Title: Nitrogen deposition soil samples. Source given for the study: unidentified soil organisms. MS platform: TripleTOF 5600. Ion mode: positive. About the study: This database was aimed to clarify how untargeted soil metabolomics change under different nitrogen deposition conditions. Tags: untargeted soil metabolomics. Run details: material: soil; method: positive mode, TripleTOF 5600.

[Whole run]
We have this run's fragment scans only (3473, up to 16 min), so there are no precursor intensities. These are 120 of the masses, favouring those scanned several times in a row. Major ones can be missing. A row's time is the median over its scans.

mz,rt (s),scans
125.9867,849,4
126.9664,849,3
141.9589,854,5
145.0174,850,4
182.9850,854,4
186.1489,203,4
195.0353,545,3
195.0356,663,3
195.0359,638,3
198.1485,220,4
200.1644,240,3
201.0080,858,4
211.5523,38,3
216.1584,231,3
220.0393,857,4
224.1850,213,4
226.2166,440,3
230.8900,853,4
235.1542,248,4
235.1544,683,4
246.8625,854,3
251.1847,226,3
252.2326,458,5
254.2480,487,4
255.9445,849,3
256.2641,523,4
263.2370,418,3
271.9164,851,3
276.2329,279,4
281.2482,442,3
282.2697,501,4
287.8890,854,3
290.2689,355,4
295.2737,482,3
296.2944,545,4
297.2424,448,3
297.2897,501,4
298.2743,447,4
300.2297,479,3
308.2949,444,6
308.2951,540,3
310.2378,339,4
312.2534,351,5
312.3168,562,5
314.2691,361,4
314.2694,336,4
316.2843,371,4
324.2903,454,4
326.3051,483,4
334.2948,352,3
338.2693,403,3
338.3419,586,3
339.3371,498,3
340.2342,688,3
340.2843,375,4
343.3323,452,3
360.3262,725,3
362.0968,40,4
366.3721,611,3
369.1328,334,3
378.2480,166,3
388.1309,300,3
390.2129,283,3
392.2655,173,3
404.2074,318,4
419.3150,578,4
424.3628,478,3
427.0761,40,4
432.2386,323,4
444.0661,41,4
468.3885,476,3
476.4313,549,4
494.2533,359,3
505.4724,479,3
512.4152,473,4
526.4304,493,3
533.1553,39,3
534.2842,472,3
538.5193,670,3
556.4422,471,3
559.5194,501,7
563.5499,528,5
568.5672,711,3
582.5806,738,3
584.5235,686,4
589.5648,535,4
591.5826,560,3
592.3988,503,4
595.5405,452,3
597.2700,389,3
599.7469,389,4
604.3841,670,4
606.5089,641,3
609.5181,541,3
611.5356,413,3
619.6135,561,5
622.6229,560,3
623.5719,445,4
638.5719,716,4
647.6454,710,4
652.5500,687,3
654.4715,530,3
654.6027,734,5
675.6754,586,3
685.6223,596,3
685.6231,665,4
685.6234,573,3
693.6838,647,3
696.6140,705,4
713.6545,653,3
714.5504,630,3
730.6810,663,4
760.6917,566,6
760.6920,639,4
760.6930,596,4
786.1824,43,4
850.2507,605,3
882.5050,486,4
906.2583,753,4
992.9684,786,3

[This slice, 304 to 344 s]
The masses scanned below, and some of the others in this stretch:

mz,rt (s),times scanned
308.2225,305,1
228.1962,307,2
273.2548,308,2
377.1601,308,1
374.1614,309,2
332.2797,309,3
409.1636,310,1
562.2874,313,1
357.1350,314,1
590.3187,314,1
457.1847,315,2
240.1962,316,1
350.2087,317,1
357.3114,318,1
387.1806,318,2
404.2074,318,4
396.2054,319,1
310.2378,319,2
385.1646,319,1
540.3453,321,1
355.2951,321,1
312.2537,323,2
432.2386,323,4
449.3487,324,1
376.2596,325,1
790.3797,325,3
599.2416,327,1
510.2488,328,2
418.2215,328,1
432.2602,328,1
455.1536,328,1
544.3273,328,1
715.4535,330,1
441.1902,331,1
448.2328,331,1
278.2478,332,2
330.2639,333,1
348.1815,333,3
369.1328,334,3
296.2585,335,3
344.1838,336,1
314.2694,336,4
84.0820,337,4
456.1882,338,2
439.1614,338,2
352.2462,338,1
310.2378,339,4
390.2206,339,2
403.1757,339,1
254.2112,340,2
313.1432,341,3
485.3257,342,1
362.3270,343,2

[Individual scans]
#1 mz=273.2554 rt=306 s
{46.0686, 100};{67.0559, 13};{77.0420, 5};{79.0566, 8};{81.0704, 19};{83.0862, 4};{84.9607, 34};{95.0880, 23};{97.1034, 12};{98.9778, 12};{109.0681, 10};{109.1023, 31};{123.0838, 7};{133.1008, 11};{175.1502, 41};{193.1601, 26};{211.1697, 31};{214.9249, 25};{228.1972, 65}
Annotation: Mass differences fit C2H7N to 228.1972. By mass alone: 133.1008 C10H13+, 109.1023 C8H13+, 81.0704 C6H9+.

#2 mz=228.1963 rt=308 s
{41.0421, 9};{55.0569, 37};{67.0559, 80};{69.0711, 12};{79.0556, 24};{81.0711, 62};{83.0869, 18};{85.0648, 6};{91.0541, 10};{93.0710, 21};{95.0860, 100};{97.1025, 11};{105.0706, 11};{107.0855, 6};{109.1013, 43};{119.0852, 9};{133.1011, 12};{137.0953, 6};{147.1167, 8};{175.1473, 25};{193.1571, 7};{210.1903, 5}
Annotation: Ion formula C13H26NO2+; adduct and structure open. A better scan would help confirm this.

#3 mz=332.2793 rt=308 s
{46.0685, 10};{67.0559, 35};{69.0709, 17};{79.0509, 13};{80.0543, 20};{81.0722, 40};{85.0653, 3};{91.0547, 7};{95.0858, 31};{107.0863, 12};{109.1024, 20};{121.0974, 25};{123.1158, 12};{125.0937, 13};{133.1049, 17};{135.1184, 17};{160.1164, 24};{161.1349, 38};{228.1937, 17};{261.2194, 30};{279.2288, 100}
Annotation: Best ion formula, uncertain: C18H38NO4+. A better scan would help confirm this. Some main peaks are unassigned, so the spectrum may be mixed.

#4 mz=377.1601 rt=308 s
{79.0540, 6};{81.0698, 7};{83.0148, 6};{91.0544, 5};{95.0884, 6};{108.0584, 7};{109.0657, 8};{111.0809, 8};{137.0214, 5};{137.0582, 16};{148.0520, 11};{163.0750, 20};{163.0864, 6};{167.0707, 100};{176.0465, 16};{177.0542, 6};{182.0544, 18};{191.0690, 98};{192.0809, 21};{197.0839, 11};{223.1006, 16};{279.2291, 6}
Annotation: Ion C20H25O7+, likely [M+H]+ of C20H24O7; structure open. Confidence 0.82.
Fragment ions:
  m/z 79.0540 C6H7+
  m/z 81.0698 C6H9+
  m/z 91.0544 C7H7+
  m/z 109.0657 C7H9O+
  m/z 111.0809 C7H11O+
  m/z 148.0520 C9H8O2+•
  m/z 163.0750 C10H11O2+
  m/z 167.0707 C9H11O3+
  m/z 176.0465 C10H8O3+•
  m/z 177.0542 C10H9O3+
  m/z 191.0690 C11H11O3+

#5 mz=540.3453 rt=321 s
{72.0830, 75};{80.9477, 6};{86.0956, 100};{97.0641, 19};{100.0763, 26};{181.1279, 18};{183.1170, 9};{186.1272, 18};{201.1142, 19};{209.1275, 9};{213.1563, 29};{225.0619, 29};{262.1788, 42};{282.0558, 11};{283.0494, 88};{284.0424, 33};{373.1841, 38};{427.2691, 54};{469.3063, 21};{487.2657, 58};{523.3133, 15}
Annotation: By mass alone: 100.0763 C5H10NO+, 86.0956 C5H12N+. Possible markers: 86.0956 (leucine or isoleucine immonium).

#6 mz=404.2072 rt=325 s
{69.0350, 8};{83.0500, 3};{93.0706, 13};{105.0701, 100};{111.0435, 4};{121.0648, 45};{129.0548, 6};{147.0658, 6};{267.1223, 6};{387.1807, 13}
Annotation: Ion formula C22H30NO6+; adduct and structure open. Confidence 1.00.
Fragment ions:
  m/z 93.0706 C7H9+
  m/z 105.0701 C8H9+
  m/z 121.0648 C8H9O+
  m/z 129.0548 C6H9O3+
  m/z 147.0658 C6H11O4+
  m/z 267.1223 C14H19O5+
  m/z 387.1807 C22H27O6+

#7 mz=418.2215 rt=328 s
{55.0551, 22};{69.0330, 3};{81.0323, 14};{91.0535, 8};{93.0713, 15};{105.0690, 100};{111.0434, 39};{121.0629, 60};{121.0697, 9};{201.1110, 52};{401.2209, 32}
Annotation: Level 4: C22H29N5O2 | [M+Na]+.
Fragment ions:
  m/z 55.0551 C4H7+
  m/z 81.0323 C3H3N3+•
  m/z 91.0535 C7H7+
  m/z 105.0690 C8H9+
  m/z 111.0434 C6H7O2+
  m/z 121.0629 C6H10NaO+
  m/z 201.1110 C9H14N4Na+
  m/z 401.2209 C22H28N5NaO+•

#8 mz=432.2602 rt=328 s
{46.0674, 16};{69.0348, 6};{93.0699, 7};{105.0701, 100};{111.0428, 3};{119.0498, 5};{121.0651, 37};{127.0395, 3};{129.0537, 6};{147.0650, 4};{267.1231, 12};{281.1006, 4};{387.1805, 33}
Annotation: By mass alone: 105.0701 C8H9+, 93.0699 C7H9+.

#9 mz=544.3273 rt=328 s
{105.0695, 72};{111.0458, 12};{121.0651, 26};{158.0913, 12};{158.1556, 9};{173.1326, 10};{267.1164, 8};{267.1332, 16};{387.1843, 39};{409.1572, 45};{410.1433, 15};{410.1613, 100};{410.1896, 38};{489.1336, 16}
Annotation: By mass alone: 173.1326 C13H17+, 105.0695 C8H9+.

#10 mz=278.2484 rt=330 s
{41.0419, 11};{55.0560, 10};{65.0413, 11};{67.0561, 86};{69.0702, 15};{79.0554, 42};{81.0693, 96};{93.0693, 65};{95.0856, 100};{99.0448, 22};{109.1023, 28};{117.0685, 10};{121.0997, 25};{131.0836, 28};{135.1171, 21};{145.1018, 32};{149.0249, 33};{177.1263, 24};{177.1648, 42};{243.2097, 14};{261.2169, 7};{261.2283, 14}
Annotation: Ion formula C18H32NO+; adduct and structure open. Confidence 0.98.
Fragment ions:
  m/z 69.0702 C5H9+
  m/z 81.0693 C6H9+
  m/z 93.0693 C7H9+
  m/z 95.0856 C7H11+
  m/z 109.1023 C8H13+
  m/z 135.1171 C10H15+
  m/z 145.1018 C11H13+
  m/z 177.1263 C12H17O+
  m/z 177.1648 C13H21+
  m/z 243.2097 C18H27+

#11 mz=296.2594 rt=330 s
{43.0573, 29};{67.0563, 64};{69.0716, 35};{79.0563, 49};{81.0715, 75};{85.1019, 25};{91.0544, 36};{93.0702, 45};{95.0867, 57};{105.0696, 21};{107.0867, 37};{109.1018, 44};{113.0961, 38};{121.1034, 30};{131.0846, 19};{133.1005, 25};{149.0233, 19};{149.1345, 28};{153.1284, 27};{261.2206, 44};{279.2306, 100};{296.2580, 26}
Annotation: Ion formula C18H34NO2+; adduct and structure open. Confidence 0.99.
Fragment ions:
  m/z 85.1019 C6H13+
  m/z 91.0544 C7H7+
  m/z 93.0702 C7H9+
  m/z 95.0867 C7H11+
  m/z 105.0696 C8H9+
  m/z 107.0867 C8H11+
  m/z 109.1018 C8H13+
  m/z 113.0961 C7H13O+
  m/z 131.0846 C10H11+
  m/z 133.1005 C10H13+
  m/z 153.1284 C10H17O+
  m/z 261.2206 C18H29O+
  m/z 279.2306 C18H31O2+
  m/z 296.2580 precursor

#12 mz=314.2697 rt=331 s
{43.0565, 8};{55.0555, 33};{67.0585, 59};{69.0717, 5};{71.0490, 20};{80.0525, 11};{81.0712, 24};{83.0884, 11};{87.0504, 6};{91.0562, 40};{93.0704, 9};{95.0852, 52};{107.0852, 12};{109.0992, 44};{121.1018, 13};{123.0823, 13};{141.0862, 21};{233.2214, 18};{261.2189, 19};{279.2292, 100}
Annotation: Ion formula C18H36NO3+; adduct and structure open. A better scan would help confirm this.

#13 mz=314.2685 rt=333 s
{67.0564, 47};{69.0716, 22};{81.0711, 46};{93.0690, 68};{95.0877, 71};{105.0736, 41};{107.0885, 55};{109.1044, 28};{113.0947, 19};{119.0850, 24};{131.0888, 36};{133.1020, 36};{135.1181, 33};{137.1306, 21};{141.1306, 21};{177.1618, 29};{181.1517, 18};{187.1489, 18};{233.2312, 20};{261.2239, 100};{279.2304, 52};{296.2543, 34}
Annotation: Ion formula C18H36NO3+; adduct and structure open. A better scan would help confirm this. Some main peaks are unassigned, so the spectrum may be mixed.

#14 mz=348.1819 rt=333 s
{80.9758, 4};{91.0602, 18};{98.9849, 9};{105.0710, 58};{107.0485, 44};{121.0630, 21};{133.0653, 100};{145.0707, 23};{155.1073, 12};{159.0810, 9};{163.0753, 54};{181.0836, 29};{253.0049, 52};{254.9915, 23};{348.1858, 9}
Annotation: Ion formula C19H26NO5+; adduct and structure open. Confidence 1.00.
Fragment ions:
  m/z 105.0710 C8H9+
  m/z 107.0485 C7H7O+
  m/z 133.0653 C9H9O+
  m/z 155.1073 C9H15O2+
  m/z 159.0810 C11H11O+
  m/z 163.0753 C10H11O2+
Possible structures for C19H22O5 [M+NH4]+ (probability):
  OCC(O)COc1ccc(Cc2ccc(OCC3CO3)cc2)cc1 (0.09)
  OCC(O)COc1ccccc1Cc1ccccc1OCC1CO1 (0.06)
  OCC(O)COc1ccccc1Cc1ccc(OCC2CO2)cc1 (0.05)
  something else (0.80)

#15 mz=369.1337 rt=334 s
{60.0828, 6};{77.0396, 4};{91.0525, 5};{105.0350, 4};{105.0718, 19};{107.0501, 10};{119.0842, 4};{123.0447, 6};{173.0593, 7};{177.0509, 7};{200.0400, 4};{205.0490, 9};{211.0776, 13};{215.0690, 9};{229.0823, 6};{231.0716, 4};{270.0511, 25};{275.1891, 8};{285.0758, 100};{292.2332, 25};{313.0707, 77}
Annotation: Ion C21H21O6+, likely [M+H]+ of C21H20O6; structure open. Confidence 0.93.
Fragment ions:
  m/z 77.0396 C6H5+
  m/z 107.0501 C7H7O+
  m/z 123.0447 C7H7O2+
  m/z 173.0593 C11H9O2+
  m/z 205.0490 C11H9O4+
  m/z 215.0690 C13H11O3+
  m/z 270.0511 C15H10O5+•
  m/z 285.0758 C16H13O5+
  m/z 313.0707 C17H13O6+
Possible structures for C21H20O6 [M+H]+ (probability):
  Glycycoumarin, COc1c(CC=C(C)C)c(O)cc2oc(=O)c(-c3ccc(O)cc3O)cc12 (0.29)
  Ebenfuran III, COc1cc2oc(-c3ccc(O)cc3O)c(C=O)c2c(O)c1CC=C(C)C (0.08)
  COc1cc2oc(=O)c(-c3ccc(O)cc3O)cc2c(O)c1CC=C(C)C (0.05)
  something else (0.58)

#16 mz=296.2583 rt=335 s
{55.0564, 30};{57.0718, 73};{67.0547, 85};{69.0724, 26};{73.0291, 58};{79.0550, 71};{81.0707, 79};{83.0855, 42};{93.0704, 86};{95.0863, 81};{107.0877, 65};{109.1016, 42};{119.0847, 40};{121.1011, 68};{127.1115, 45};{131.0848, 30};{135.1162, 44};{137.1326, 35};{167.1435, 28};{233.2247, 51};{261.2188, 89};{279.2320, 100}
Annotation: Ion formula C18H34NO2+; adduct and structure open. Confidence 0.99.
Fragment ions:
  m/z 67.0547 C5H7+
  m/z 73.0291 C3H5O2+
  m/z 79.0550 C6H7+
  m/z 81.0707 C6H9+
  m/z 83.0855 C6H11+
  m/z 93.0704 C7H9+
  m/z 95.0863 C7H11+
  m/z 109.1016 C8H13+
  m/z 119.0847 C9H11+
  m/z 121.1011 C9H13+
  m/z 127.1115 C8H15O+
  m/z 131.0848 C10H11+
  m/z 135.1162 C10H15+
  m/z 137.1326 C10H17+
  m/z 167.1435 C11H19O+
  m/z 279.2320 C18H31O2+

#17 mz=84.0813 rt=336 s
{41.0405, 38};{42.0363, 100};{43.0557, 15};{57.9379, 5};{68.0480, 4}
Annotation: Best ion formula, uncertain: C5H10N+. Another ion of the same compound would help confirm this. Some main peaks are unassigned, so the spectrum may be mixed.

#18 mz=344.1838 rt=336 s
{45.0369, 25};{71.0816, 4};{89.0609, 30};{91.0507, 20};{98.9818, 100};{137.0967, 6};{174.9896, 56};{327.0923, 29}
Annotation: By mass alone: 137.0967 C9H13O+, 89.0609 C4H9O2+. Possible markers: 89.0609 (polyethylene glycol unit).

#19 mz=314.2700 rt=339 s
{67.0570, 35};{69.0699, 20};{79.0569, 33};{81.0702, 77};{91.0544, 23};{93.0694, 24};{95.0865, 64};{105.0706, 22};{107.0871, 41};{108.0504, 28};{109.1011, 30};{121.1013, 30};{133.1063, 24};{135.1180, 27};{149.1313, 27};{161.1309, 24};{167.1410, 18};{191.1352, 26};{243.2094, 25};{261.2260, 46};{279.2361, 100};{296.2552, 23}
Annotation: Best ion formula, uncertain: C18H36NO3+. A better scan would help confirm this.

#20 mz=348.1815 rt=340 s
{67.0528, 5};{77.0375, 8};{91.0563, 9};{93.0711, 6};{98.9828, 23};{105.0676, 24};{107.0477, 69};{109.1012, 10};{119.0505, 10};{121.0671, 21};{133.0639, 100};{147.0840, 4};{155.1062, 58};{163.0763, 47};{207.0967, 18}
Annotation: Ion formula C19H26NO5+; adduct and structure open. A better scan would help confirm this. Confidence 0.98.
Fragment ions:
  m/z 77.0375 C6H5+
  m/z 109.1012 C8H13+
  m/z 133.0639 C9H9O+
  m/z 155.1062 C9H15O2+
  m/z 163.0763 C10H11O2+
Possible structures for C19H22O5 [M+NH4]+ (probability):
  OCC(O)COc1ccc(Cc2ccc(OCC3CO3)cc2)cc1 (0.17)
  OCC(O)COc1ccccc1Cc1ccccc1OCC1CO1 (0.05)
  OCC(O)COc1ccccc1Cc1ccc(OCC2CO2)cc1 (0.05)
  something else (0.73)

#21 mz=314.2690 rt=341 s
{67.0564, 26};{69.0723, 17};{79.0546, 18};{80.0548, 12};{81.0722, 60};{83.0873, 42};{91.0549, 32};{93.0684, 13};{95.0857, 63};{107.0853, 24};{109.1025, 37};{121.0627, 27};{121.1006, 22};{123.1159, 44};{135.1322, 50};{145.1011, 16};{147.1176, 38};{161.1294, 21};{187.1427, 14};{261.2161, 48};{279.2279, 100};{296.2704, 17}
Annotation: Ion formula C18H36NO3+; adduct and structure open. A better scan would help confirm this.

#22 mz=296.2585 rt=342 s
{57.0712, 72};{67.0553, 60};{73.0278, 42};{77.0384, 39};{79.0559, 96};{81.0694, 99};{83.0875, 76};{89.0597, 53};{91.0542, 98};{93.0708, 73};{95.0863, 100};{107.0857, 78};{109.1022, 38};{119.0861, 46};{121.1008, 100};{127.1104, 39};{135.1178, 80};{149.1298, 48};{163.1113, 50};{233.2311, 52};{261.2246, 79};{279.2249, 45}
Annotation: Ion formula C18H34NO2+; adduct and structure open. Confidence 0.98.
Fragment ions:
  m/z 67.0553 C5H7+
  m/z 73.0278 C3H5O2+
  m/z 77.0384 C6H5+
  m/z 81.0694 C6H9+
  m/z 91.0542 C7H7+
  m/z 93.0708 C7H9+
  m/z 95.0863 C7H11+
  m/z 107.0857 C8H11+
  m/z 109.1022 C8H13+
  m/z 119.0861 C9H11+
  m/z 121.1008 C9H13+
  m/z 135.1178 C10H15+

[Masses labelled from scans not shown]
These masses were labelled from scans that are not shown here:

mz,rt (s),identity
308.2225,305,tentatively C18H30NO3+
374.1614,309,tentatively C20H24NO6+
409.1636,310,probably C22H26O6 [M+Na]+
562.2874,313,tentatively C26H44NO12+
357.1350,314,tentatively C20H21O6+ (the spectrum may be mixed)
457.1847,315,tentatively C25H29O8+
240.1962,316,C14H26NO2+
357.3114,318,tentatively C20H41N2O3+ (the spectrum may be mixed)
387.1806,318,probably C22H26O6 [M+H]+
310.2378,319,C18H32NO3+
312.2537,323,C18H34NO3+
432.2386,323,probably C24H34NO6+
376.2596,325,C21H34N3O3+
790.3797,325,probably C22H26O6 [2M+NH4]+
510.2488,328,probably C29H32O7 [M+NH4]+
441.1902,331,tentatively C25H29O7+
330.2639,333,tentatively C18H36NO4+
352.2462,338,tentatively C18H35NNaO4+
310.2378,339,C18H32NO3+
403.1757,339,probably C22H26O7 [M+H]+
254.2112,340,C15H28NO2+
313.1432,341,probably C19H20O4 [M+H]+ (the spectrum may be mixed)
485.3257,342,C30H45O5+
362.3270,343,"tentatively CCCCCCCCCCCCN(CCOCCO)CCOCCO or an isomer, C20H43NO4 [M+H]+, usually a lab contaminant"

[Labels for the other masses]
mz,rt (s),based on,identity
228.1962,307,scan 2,probably C13H26NO2+
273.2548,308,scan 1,unassigned
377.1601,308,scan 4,probably C20H24O7 [M+H]+
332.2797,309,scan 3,tentatively C18H38NO4+ (the spectrum may be mixed)
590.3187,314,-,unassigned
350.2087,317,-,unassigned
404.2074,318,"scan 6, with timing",probably [M+NH4]+ of the molecule that gives 387.1806 (C22H26O6)
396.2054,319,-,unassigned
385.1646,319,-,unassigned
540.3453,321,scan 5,unassigned
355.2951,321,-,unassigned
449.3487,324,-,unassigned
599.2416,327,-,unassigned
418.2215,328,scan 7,probably C22H29N5O2 [M+Na]+
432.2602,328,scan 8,unassigned
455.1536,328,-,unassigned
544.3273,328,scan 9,unassigned
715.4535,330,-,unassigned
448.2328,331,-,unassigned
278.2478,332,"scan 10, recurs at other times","C18H32NO+ (perhaps background, or a peak's tail)"
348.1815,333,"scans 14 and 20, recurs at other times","C19H26NO5+ (perhaps background, or a peak's tail)"
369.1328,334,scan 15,probably C21H20O6 [M+H]+
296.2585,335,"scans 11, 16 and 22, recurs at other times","C18H34NO2+ (perhaps background, or a peak's tail)"
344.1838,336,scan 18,unassigned
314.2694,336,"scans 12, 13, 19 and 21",probably C18H36NO3+
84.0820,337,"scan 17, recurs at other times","tentatively C5H10N+ (the spectrum may be mixed) (perhaps background, or a peak's tail)"
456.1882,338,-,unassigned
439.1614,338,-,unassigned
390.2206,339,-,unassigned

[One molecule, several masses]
- At 318 s, 2 masses probably come from one molecule, C22H26O6: 387.1806 [M+H]+ and 404.2074 [M+NH4]+.